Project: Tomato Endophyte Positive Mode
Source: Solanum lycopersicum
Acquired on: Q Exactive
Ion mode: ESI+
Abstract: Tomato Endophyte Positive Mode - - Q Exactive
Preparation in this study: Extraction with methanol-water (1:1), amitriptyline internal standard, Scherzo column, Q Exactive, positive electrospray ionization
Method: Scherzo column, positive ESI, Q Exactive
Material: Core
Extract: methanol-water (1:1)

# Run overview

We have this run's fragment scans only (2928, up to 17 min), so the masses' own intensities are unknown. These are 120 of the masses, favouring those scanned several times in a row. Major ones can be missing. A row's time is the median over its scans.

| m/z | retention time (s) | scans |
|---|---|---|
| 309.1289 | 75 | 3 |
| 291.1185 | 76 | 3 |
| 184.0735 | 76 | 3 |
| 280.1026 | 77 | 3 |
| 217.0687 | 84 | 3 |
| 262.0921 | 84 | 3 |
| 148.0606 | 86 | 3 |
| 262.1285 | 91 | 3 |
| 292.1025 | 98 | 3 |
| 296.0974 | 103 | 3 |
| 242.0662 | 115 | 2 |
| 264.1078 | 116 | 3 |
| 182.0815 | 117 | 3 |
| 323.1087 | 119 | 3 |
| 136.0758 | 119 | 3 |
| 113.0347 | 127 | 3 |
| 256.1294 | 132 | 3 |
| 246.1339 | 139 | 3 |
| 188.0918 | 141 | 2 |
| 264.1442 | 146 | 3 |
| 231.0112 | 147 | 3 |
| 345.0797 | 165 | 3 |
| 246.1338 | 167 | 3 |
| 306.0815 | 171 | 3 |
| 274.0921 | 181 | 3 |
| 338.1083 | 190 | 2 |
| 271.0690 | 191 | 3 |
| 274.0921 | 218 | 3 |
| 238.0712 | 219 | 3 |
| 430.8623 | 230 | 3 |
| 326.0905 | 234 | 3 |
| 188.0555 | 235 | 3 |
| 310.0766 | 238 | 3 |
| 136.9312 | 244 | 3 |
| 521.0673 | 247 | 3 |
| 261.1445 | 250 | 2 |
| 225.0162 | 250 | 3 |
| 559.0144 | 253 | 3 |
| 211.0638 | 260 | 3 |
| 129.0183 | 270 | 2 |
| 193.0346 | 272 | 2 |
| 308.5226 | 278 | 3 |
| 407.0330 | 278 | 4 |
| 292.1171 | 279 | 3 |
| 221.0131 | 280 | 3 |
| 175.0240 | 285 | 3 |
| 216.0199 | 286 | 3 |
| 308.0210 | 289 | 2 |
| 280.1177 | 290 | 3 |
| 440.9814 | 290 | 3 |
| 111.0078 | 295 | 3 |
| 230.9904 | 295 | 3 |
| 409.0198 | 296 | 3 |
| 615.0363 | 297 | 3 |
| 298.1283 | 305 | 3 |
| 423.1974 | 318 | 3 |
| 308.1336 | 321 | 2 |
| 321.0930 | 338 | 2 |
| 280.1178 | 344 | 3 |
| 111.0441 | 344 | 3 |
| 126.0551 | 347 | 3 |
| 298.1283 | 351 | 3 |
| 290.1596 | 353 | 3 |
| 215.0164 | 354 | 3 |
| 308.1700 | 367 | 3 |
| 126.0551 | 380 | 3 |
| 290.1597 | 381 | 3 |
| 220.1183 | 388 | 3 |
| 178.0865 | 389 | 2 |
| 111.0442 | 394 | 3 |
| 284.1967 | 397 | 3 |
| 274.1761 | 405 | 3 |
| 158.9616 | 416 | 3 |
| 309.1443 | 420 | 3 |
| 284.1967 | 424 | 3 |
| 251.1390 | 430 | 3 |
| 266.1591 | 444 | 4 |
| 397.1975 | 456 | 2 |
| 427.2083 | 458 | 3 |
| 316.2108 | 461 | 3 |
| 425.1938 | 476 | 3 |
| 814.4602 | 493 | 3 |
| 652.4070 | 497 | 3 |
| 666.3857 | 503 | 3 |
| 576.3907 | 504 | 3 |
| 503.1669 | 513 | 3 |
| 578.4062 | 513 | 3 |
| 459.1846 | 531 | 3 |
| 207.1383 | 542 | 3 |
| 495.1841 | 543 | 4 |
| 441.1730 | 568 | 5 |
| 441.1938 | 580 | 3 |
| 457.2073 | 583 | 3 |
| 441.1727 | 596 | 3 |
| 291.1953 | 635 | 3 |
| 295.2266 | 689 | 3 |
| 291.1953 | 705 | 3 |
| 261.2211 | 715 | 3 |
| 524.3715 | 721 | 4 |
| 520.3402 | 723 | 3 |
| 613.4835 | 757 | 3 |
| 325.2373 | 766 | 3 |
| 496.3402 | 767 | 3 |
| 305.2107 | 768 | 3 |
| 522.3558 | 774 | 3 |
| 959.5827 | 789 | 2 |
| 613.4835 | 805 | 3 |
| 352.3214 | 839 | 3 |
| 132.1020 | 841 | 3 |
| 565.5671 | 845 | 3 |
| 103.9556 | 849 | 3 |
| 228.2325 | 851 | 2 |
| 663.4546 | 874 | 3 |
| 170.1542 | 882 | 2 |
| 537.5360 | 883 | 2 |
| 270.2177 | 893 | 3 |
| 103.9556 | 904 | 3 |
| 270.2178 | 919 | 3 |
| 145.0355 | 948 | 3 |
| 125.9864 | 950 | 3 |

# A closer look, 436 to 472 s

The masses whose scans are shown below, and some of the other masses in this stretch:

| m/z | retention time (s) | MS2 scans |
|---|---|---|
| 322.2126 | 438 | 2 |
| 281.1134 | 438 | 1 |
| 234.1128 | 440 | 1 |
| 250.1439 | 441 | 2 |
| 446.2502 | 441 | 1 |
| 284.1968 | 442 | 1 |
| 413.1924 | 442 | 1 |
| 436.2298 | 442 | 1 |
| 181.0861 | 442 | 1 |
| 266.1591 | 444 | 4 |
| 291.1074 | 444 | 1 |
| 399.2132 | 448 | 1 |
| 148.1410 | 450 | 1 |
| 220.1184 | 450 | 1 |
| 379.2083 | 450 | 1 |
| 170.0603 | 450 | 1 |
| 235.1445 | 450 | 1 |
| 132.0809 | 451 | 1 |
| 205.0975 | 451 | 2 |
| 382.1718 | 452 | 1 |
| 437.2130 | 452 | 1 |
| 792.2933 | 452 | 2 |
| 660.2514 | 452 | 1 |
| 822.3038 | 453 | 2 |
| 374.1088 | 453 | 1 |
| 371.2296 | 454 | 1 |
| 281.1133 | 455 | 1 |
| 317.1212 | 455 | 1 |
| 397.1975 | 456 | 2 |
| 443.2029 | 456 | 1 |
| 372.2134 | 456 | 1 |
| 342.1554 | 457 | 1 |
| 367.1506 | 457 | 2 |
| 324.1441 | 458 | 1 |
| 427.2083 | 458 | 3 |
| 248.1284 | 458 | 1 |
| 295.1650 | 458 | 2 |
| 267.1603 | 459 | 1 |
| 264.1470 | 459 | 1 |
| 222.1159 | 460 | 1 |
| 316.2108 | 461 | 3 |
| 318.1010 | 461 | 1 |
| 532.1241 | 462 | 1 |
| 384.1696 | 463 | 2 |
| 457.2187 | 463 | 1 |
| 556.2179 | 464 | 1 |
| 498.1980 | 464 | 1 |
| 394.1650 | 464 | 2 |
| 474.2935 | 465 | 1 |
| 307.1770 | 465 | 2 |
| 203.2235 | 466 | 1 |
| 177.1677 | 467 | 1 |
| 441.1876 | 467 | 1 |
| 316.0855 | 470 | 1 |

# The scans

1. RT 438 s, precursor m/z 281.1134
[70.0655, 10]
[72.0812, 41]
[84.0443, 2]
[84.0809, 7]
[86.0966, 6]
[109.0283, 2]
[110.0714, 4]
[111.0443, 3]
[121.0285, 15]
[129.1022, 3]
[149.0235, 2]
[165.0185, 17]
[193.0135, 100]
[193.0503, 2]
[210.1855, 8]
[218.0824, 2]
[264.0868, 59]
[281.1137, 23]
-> Ion C13H17N2O5+, likely [M+H]+ of C13H16N2O5; structure open. Likely class: Benzene and substituted derivatives.
Peaks:
70.0655: C4H8N+
72.0812: C4H10N+
84.0809: C5H10N+
86.0966: C5H12N+
121.0285: C7H5O2+
165.0185: C8H5O4+
193.0135: C9H5O5+ loss of C4H12N2
264.0868: C13H14NO5+ loss of NH3
281.1137: C13H17N2O5+ (precursor)
Chance of each structure for C13H16N2O5 [M+H]+:
NCCCCNC(=O)c1cc(C(=O)O)cc(C(=O)O)c1 (in silico), p=0.15
NCCCCNC(=O)c1c(O)cc(=O)c(O)cc1C=O (in silico), p=0.03
something else, p=0.82

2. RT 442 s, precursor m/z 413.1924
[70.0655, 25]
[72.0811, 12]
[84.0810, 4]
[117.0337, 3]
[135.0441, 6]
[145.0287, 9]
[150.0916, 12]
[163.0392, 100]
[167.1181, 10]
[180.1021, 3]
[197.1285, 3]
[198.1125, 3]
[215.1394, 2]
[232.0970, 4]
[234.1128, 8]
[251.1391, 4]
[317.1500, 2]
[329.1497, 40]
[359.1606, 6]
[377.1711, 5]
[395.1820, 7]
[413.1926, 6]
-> Ion C19H29N2O8+, likely [M+H]+ of C19H28N2O8; structure open.
Peaks:
70.0655: C4H8N+
72.0811: C4H10N+
135.0441: C8H7O2+
145.0287: C9H5O2+
150.0916: C9H12NO+
163.0392: C9H7O3+
167.1181: C9H15N2O+
234.1128: C13H16NO3+
329.1497: C18H21N2O4+
359.1606: C19H23N2O5+ loss of 3 H2O
377.1711: C19H25N2O6+ loss of 2 H2O
395.1820: C19H27N2O7+ loss of H2O
413.1926: C19H29N2O8+ (precursor)
Chance of each structure for C19H28N2O8 [M+H]+:
O=C(C=Cc1ccc(O)c(O)c1)NCCCCNCC(=O)C(O)C(O)C(O)CO (in silico), p=0.17
something else, p=0.83

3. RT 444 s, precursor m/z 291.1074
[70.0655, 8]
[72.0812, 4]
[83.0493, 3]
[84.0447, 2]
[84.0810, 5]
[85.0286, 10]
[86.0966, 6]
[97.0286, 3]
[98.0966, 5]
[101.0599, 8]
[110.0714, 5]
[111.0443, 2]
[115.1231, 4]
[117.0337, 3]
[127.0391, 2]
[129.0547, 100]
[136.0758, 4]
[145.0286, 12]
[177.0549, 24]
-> Ion C12H19O8+, likely [M+H]+ of C12H18O8; structure open. Likely class: Organooxygen compounds.
Peaks:
85.0286: C4H5O2+
101.0599: C5H9O2+
129.0547: C6H9O3+
145.0286: C9H5O2+
177.0549: C10H9O3+
Chance of each structure for C12H18O8 [M+H]+:
2,5-dimethyl-4-hydroxy-3(2H)-furanone beta-glucopyranoside, CC1=C(OC2OC(CO)C(O)C(O)C2O)C(=O)C(C)O1, p=0.50
CC1=C(OC2OC(CO)C(O)C(O)C2O)C(=O)OC1C, p=0.07
CC1=C(OC2OC(CO)C(O)C(O)C2O)OC(C)C1=O, p=0.04
something else, p=0.39

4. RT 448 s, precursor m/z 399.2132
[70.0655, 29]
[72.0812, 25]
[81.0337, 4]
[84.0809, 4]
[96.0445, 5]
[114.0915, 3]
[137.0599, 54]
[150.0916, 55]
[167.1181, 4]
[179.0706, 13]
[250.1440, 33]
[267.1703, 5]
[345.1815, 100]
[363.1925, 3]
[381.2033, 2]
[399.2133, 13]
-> Tentative composition C19H31N2O7+. This ion alone may not settle the call.
Peaks:
70.0655: C4H8N+
72.0812: C4H10N+
81.0337: C5H5O+
84.0809: C5H10N+
96.0445: C5H6NO+
137.0599: C8H9O2+
150.0916: C9H12NO+
167.1181: C9H15N2O+
179.0706: C10H11O3+
250.1440: C14H20NO3+
267.1703: C14H23N2O3+
345.1815: C19H25N2O4+ loss of 3 H2O
399.2133: C19H31N2O7+ (precursor)

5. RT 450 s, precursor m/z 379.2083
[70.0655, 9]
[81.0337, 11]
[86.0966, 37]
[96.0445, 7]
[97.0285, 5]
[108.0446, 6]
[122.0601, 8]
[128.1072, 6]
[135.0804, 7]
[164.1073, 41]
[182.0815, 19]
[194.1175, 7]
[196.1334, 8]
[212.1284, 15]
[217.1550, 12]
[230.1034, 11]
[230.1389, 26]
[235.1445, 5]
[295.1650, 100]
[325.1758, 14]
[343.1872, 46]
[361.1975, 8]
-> Tentative composition C16H31N2O8+.
Peaks:
70.0655: C4H8N+
81.0337: C5H5O+
86.0966: C5H12N+
96.0445: C5H6NO+
97.0285: C5H5O2+
108.0446: C6H6NO+
122.0601: C7H8NO+
128.1072: C7H14NO+
135.0804: C9H11O+
164.1073: C10H14NO+
182.0815: C9H12NO3+
194.1175: C11H16NO2+
196.1334: C11H18NO2+
212.1284: C11H18NO3+
217.1550: C10H21N2O3+
230.1034: C10H16NO5+
230.1389: C11H20NO4+
235.1445: C13H19N2O2+
295.1650: C15H23N2O4+
325.1758: C16H25N2O5+ loss of 3 H2O
343.1872: C16H27N2O6+ loss of 2 H2O
361.1975: C16H29N2O7+ loss of H2O

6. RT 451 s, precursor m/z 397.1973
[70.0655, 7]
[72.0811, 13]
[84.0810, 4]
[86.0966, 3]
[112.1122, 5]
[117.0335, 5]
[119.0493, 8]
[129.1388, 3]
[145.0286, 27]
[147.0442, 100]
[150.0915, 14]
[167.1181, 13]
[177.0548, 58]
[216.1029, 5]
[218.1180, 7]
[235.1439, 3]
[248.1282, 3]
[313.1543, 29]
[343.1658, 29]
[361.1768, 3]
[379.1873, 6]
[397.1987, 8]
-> Ion C19H29N2O7+, likely [M+H]+ of C19H28N2O7; structure open. Likely class: Cinnamic acids and derivatives.
Peaks:
70.0655: C4H8N+
72.0811: C4H10N+
112.1122: C7H14N+
117.0335: C8H5O+
119.0493: C8H7O+
145.0286: C9H5O2+
147.0442: C9H7O2+
150.0915: C9H12NO+
167.1181: C9H15N2O+
177.0548: C10H9O3+
216.1029: C13H14NO2+
218.1180: C13H16NO2+
313.1543: C18H21N2O3+
343.1658: C19H23N2O4+ loss of 3 H2O
379.1873: C19H27N2O6+ loss of H2O
397.1987: C19H29N2O7+ (precursor)
Chance of each structure for C19H28N2O7 [M+H]+:
O=C(C=Cc1ccc(O)cc1)NCCCCNCC(=O)C(O)C(O)C(O)CO (in silico), p=0.17
something else, p=0.83

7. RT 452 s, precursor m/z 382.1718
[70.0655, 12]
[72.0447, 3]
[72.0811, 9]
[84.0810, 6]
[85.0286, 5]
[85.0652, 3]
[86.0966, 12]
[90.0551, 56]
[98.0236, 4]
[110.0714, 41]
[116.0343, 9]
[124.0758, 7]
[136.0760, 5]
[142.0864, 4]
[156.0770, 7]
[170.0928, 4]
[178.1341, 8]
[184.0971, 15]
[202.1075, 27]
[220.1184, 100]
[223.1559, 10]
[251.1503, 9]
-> Tentatively CC(C)(COC1OC(CO)C(O)C(O)C1O)C(O)C(=O)NCCC(=O)O or a related isomer (C15H27NO10, [M+H]+). Likely class: Fatty Acyls.
Peaks:
70.0655: C4H8N+
72.0811: C4H10N+
84.0810: C5H10N+
85.0286: C4H5O2+
86.0966: C5H12N+
90.0551: C3H8NO2+
116.0343: C4H6NO3+
124.0758: C7H10NO+
136.0760: C8H10NO+
184.0971: C9H14NO3+
202.1075: C9H16NO4+
220.1184: C9H18NO5+
251.1503: C11H23O6+

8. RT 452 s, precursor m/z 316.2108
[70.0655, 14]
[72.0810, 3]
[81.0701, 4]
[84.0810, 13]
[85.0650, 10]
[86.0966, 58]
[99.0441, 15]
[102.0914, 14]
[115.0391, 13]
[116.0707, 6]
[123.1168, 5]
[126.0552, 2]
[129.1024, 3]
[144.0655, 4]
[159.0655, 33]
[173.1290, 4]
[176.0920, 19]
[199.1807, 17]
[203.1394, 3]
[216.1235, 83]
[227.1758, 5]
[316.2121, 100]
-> [M+H]+ of C16H29NO5; best candidate, uncertain: COC(=O)CCC(=O)OCCN1C(C)(C)CC(O)CC1(C)C.
Peaks:
70.0655: C4H8N+
81.0701: C6H9+
84.0810: C5H10N+
85.0650: C5H9O+
86.0966: C5H12N+
99.0441: C5H7O2+
102.0914: C5H12NO+
115.0391: C5H7O3+
116.0707: C5H10NO2+
123.1168: C9H15+
144.0655: C6H10NO3+
159.0655: C7H11O4+
176.0920: C7H14NO4+
216.1235: C10H18NO4+
316.2121: C16H30NO5+ (precursor)
Chance of each structure for C16H29NO5 [M+H]+:
COC(=O)CCC(=O)OCCN1C(C)(C)CC(O)CC1(C)C, p=0.56
C=C(CC(=O)OC)OOCCN1C(C)(C)CC(O)CC1(C)C, p=0.04
something else, p=0.40

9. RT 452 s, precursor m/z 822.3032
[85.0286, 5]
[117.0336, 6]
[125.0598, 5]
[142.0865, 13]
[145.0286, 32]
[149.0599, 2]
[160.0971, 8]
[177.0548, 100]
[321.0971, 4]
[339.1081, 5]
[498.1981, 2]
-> Low-mass fragments fit 160.0971 C7H14NO3+, 142.0865 C7H12NO2+, 125.0598 C7H9O2+.

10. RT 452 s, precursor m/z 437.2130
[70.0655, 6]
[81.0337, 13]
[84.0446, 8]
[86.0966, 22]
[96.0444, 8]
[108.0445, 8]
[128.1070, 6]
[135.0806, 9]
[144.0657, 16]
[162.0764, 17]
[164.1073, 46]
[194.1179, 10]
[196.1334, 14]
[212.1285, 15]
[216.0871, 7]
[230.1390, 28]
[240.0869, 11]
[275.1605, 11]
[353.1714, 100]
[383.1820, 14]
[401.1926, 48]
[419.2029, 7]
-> Ion C18H33N2O10+, likely [M+H]+ of C18H32N2O10; structure open. Likely class: Carboxylic acids and derivatives.
Peaks:
70.0655: C4H8N+
81.0337: C5H5O+
84.0446: C4H6NO+
86.0966: C5H12N+
96.0444: C5H6NO+
108.0445: C6H6NO+
128.1070: C7H14NO+
135.0806: C9H11O+
144.0657: C6H10NO3+
162.0764: C6H12NO4+
164.1073: C10H14NO+
194.1179: C11H16NO2+
196.1334: C11H18NO2+
212.1285: C11H18NO3+
216.0871: C9H14NO5+
230.1390: C11H20NO4+
240.0869: C11H14NO5+
275.1605: C12H23N2O5+
353.1714: C17H25N2O6+
383.1820: C18H27N2O7+ loss of 3 H2O
401.1926: C18H29N2O8+ loss of 2 H2O
419.2029: C18H31N2O9+ loss of H2O

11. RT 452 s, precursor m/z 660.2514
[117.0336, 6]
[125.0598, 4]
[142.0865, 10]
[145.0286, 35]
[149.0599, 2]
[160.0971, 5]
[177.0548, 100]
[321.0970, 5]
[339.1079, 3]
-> Tentative composition C29H42NO16+.
Peaks:
117.0336: C8H5O+
125.0598: C7H9O2+
142.0865: C7H12NO2+
145.0286: C9H5O2+
160.0971: C7H14NO3+
177.0548: C10H9O3+
321.0970: C16H17O7+

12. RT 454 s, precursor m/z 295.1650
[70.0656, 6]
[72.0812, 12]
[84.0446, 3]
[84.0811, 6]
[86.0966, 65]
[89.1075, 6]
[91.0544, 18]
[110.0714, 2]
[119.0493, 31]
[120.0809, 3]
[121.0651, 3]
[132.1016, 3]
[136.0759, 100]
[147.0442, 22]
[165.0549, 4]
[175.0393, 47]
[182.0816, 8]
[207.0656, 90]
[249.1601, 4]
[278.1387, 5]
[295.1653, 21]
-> [M+H]+ of C15H22N2O4; best candidate, uncertain: Sinapoylputrescine, COc1cc(C=CC(=O)NCCCCN)cc(OC)c1O.
Peaks:
70.0656: C4H8N+
72.0812: C4H10N+
84.0811: C5H10N+
86.0966: C5H12N+
89.1075: C4H13N2+
91.0544: C7H7+
119.0493: C8H7O+
136.0759: C8H10NO+
147.0442: C9H7O2+
182.0816: C9H12NO3+
207.0656: C11H11O4+ loss of C4H12N2
278.1387: C15H20NO4+ loss of NH3
295.1653: C15H23N2O4+ (precursor)
Chance of each structure for C15H22N2O4 [M+H]+:
Sinapoylputrescine, COc1cc(C=CC(=O)NCCCCN)cc(OC)c1O, p=0.64
something else, p=0.36

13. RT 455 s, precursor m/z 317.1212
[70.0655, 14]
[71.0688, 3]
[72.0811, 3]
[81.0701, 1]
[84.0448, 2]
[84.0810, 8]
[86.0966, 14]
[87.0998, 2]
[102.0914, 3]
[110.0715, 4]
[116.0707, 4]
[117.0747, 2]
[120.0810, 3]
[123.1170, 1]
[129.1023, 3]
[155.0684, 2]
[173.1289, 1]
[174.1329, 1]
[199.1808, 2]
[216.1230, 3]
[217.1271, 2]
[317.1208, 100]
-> Neutral losses: C6H10O5 to 155.0684. Low-mass fragments fit 129.1023 C6H13N2O+, 123.1170 C9H15+, 120.0810 C8H10N+, 116.0707 C5H10NO2+, 110.0715 C5H8N3+, 102.0914 C5H12NO+, 86.0966 C5H12N+, 84.0810 C5H10N+, 84.0448 C4H6NO+, 81.0701 C6H9+, 72.0811 C4H10N+, 70.0655 C4H8N+. Often a marker: 120.0810 (phenylalanine immonium), 110.0715 (histidine immonium), 86.0966 (leucine or isoleucine immonium); isomers are possible.

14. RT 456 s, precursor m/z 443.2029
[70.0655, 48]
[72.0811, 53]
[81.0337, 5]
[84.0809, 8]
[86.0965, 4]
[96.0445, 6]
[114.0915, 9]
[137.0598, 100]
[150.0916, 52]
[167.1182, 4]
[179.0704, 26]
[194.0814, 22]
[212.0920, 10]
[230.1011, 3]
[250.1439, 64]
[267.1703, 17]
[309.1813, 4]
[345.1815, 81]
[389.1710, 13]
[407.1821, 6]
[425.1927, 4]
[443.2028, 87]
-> Tentative composition C20H31N2O9+.
Peaks:
70.0655: C4H8N+
72.0811: C4H10N+
81.0337: C5H5O+
84.0809: C5H10N+
86.0965: C5H12N+
96.0445: C5H6NO+
114.0915: C6H12NO+
137.0598: C8H9O2+
150.0916: C9H12NO+
179.0704: C10H11O3+
194.0814: C10H12NO3+
212.0920: C10H14NO4+
250.1439: C14H20NO3+
267.1703: C14H23N2O3+
345.1815: C19H25N2O4+
389.1710: C20H25N2O6+ loss of 3 H2O
407.1821: C20H27N2O7+ loss of 2 H2O
425.1927: C20H29N2O8+ loss of H2O
443.2028: C20H31N2O9+ (precursor)

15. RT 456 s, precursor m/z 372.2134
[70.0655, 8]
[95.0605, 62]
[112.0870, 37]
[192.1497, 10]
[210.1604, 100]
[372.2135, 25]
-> Ion C17H30N3O6+, likely [M+H]+ of C17H29N3O6; structure open.
Peaks:
70.0655: C4H8N+
95.0605: C5H7N2+
112.0870: C5H10N3+
192.1497: C11H18N3+
210.1604: C11H20N3O+
372.2135: C17H30N3O6+ (precursor)
Chance of each structure for C17H29N3O6 [M+H]+:
CCCCCC(=O)NCCc1cncn1C1OC(CO)C(O)C(O)C1O (in silico), p=0.13
something else, p=0.87

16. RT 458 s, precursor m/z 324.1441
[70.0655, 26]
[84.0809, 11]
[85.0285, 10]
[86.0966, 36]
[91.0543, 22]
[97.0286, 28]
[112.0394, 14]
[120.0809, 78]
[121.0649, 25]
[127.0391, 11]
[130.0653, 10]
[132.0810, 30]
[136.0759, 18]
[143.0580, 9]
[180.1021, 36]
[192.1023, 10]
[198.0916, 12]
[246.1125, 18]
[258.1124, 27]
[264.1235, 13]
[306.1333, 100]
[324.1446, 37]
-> Ion formula C16H22NO6+; adduct and structure open.
Peaks:
70.0655: C4H8N+
84.0809: C5H10N+
85.0285: C4H5O2+
86.0966: C5H12N+
91.0543: C7H7+
97.0286: C5H5O2+
112.0394: C5H6NO2+
120.0809: C8H10N+
121.0649: C8H9O+
127.0391: C6H7O3+
130.0653: C9H8N+
132.0810: C9H10N+
136.0759: C8H10NO+
180.1021: C10H14NO2+
192.1023: C11H14NO2+
198.0916: C13H12NO+
246.1125: C14H16NO3+ loss of C2H6O3
258.1124: C15H16NO3+
264.1235: C14H18NO4+ loss of C2H4O2
306.1333: C16H20NO5+ loss of H2O
324.1446: C16H22NO6+ (precursor)

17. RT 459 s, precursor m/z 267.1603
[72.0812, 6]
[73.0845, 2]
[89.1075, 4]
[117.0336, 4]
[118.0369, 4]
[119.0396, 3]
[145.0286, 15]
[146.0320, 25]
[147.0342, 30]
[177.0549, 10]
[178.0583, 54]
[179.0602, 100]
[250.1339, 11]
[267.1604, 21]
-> Neutral losses: NH3 to 250.1339. Low-mass fragments fit 72.0812 C4H10N+.

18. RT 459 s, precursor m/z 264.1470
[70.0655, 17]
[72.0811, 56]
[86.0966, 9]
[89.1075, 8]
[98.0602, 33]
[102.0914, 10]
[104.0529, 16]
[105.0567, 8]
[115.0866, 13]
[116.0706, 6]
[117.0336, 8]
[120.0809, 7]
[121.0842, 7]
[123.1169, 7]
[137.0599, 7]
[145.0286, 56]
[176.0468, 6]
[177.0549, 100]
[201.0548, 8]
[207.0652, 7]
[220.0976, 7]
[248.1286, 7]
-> Low-mass fragments fit 123.1169 C9H15+, 120.0809 C8H10N+, 116.0706 C5H10NO2+, 115.0866 C5H11N2O+, 102.0914 C5H12NO+, 98.0602 C5H8NO+, 89.1075 C4H13N2+, 86.0966 C5H12N+, 72.0811 C4H10N+, 70.0655 C4H8N+. Often a marker: 70.0655 (proline immonium); isomers are possible. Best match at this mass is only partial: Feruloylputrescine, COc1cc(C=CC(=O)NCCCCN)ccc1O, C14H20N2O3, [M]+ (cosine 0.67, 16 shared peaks).

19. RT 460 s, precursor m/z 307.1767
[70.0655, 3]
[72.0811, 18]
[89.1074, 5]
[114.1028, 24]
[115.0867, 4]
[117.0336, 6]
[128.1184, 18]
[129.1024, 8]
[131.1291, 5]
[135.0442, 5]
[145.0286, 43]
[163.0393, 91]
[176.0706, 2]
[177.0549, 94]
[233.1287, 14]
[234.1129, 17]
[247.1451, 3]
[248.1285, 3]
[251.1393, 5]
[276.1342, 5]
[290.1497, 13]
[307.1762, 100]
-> Likely Feruloyl agmatine, COc1cc(C=CC(=O)NCCCCNC(=N)N)ccc1O or a close isomer (C15H22N4O3, [M+H]+).
Peaks:
72.0811: C4H10N+
89.1074: C4H13N2+
114.1028: C5H12N3+
115.0867: C5H11N2O+
117.0336: C8H5O+
128.1184: C6H14N3+
129.1024: C6H13N2O+
131.1291: C5H15N4+
135.0442: C8H7O2+
145.0286: C9H5O2+
163.0393: C9H7O3+
177.0549: C10H9O3+
233.1287: C13H17N2O2+ loss of C2H6N2O
234.1129: C13H16NO3+ loss of C2H7N3
251.1393: C13H19N2O3+ loss of C2H4N2
276.1342: C14H18N3O3+ loss of CH5N
290.1497: C15H20N3O3+ loss of NH3
307.1762: C15H23N4O3+ (precursor)
Chance of each structure for C15H22N4O3 [M+H]+:
Feruloyl agmatine, COc1cc(C=CC(=O)NCCCCNC(=N)N)ccc1O, p=0.27
something else, p=0.73

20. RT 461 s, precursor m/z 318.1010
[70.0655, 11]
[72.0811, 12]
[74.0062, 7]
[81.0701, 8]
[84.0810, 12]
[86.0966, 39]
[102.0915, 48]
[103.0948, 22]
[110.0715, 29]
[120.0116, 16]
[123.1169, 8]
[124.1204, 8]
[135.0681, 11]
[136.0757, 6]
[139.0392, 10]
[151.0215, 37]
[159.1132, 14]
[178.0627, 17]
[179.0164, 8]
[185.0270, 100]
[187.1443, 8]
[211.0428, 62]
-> Low-mass fragments fit 139.0392 C7H7O3+, 136.0757 C8H10NO+, 123.1169 C9H15+, 110.0715 C5H8N3+, 102.0915 C5H12NO+, 86.0966 C5H12N+, 84.0810 C5H10N+, 81.0701 C6H9+, 72.0811 C4H10N+, 70.0655 C4H8N+. Often a marker: 110.0715 (histidine immonium), 86.0966 (leucine or isoleucine immonium); isomers are possible. Ranked ion formulas (unconfirmed): C13H20NO6S+, score 0.13.

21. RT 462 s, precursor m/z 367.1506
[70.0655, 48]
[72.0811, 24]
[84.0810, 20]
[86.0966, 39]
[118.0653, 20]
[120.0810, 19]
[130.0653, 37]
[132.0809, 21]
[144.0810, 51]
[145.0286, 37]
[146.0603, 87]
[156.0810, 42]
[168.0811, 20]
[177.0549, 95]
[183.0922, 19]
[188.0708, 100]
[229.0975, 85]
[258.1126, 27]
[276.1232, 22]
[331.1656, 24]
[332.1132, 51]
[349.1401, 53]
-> Likely 1-beta-D-Glucopyranosyl-L-tryptophan, NC(Cc1cn(C2OC(CO)C(O)C(O)C2O)c2ccccc12)C(=O)O or a close isomer (C17H22N2O7, [M+H]+).
Peaks:
70.0655: C4H8N+
72.0811: C4H10N+
84.0810: C5H10N+
86.0966: C5H12N+
118.0653: C8H8N+
120.0810: C8H10N+
130.0653: C9H8N+
132.0809: C9H10N+
144.0810: C10H10N+
145.0286: C9H5O2+
146.0603: C9H8NO+
156.0810: C11H10N+
168.0811: C12H10N+
177.0549: C10H9O3+
183.0922: C12H11N2+
188.0708: C11H10NO2+
229.0975: C13H13N2O2+
258.1126: C15H16NO3+
276.1232: C15H18NO4+ loss of C2H5NO3
332.1132: C17H18NO6+ loss of H2O + NH3
349.1401: C17H21N2O6+ loss of H2O

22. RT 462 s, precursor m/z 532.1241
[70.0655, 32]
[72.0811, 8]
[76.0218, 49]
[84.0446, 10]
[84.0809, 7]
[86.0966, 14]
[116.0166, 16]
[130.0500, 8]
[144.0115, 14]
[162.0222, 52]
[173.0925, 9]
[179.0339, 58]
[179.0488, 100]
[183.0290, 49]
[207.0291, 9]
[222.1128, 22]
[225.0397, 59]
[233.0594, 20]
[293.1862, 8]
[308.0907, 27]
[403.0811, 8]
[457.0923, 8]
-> Low-mass fragments fit 173.0925 C7H13N2O3+, 130.0500 C5H8NO3+, 86.0966 C5H12N+, 84.0809 C5H10N+, 84.0446 C4H6NO+, 72.0811 C4H10N+, 70.0655 C4H8N+. Often a marker: 70.0655 (proline immonium); isomers are possible.

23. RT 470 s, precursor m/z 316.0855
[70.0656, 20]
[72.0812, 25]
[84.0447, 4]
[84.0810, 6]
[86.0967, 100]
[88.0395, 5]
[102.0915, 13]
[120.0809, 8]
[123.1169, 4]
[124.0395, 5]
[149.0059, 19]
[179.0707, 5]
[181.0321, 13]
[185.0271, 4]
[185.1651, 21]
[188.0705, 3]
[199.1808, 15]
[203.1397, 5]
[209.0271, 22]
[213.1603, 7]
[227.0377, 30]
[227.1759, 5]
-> Ranked ion formulas (unconfirmed): C13H18NO6S+, score 0.55. Top candidate: [M+H]+ of C13H17NO6S. Assuming C13H18NO6S+: assigned product ions: 227.0377 C10H11O4S+, 209.0271 C10H9O3S+, 181.0321 C9H9O2S+, 179.0707 C10H11O3+, 149.0059 C8H5OS+, 124.0395 C6H6NO2+, 120.0809 C8H10N+, 102.0915 C5H12NO+, 88.0395 C3H6NO2+, 86.0967 C5H12N+, 84.0810 C5H10N+, 72.0812 C4H10N+, 70.0656 C4H8N+.

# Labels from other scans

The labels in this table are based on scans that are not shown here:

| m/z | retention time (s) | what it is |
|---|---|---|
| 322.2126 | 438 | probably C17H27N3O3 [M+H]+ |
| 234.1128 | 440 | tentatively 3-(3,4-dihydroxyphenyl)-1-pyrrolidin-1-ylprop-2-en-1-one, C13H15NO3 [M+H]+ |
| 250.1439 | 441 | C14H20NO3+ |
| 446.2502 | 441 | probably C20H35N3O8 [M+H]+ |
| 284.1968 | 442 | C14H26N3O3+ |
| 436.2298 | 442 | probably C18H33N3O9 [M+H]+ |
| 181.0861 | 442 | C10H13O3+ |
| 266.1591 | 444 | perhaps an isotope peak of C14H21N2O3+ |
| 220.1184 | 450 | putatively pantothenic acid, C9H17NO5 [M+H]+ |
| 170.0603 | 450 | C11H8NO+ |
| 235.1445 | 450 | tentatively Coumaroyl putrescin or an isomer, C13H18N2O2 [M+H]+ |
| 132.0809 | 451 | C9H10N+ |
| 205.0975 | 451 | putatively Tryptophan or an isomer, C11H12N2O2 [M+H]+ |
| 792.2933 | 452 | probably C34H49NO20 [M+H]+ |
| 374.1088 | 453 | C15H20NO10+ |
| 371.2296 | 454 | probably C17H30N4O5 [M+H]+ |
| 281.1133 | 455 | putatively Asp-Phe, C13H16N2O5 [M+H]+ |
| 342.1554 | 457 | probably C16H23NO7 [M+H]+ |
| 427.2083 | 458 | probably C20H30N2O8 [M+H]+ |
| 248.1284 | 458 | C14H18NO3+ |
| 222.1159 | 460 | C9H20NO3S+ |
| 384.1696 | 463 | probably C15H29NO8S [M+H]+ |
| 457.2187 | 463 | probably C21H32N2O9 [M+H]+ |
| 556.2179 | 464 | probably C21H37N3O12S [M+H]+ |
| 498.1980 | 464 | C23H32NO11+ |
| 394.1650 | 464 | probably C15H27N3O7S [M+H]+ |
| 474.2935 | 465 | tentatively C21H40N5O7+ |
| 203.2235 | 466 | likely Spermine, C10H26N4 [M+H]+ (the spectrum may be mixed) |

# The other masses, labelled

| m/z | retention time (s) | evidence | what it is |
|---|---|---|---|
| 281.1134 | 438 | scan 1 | probably C13H16N2O5 [M+H]+ |
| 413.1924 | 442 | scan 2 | probably C19H28N2O8 [M+H]+ |
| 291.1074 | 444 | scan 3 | probably C12H18O8 [M+H]+ |
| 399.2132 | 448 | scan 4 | tentatively C19H31N2O7+ |
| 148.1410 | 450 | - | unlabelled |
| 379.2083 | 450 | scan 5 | tentatively C16H31N2O8+ |
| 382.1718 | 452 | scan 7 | tentatively CC(C)(COC1OC(CO)C(O)C(O)C1O)C(O)C(=O)NCCC(=O)O or an isomer, C15H27NO10 [M+H]+ |
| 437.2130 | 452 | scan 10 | probably C18H32N2O10 [M+H]+ |
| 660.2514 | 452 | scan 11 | tentatively C29H42NO16+ |
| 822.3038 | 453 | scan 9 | unlabelled |
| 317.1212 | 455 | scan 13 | unlabelled |
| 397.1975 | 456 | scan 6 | probably C19H28N2O7 [M+H]+ |
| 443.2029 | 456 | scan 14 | tentatively C20H31N2O9+ |
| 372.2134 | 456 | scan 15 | probably C17H29N3O6 [M+H]+ |
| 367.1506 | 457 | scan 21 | likely 1-beta-D-Glucopyranosyl-L-tryptophan or an isomer, C17H22N2O7 [M+H]+ |
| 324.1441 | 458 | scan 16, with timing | probably [M+H-H2O]+ of the molecule that gives 342.1554 (C16H23NO7) |
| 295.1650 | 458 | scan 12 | tentatively Sinapoylputrescine, C15H22N2O4 [M+H]+ |
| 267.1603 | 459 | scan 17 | unlabelled |
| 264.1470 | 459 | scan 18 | unlabelled |
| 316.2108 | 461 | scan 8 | tentatively COC(=O)CCC(=O)OCCN1C(C)(C)CC(O)CC1(C)C, C16H29NO5 [M+H]+, usually a lab contaminant |
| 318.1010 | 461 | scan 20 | unlabelled |
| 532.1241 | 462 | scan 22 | unlabelled |
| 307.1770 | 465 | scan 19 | likely Feruloyl agmatine or an isomer, C15H22N4O3 [M+H]+ |
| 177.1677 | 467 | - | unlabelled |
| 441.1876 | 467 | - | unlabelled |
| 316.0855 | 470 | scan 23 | unlabelled |

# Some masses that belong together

- At 457 s, 2 masses probably come from one molecule, C16H23NO7: 342.1554 [M+H]+ and 324.1441 [M+H-H2O]+.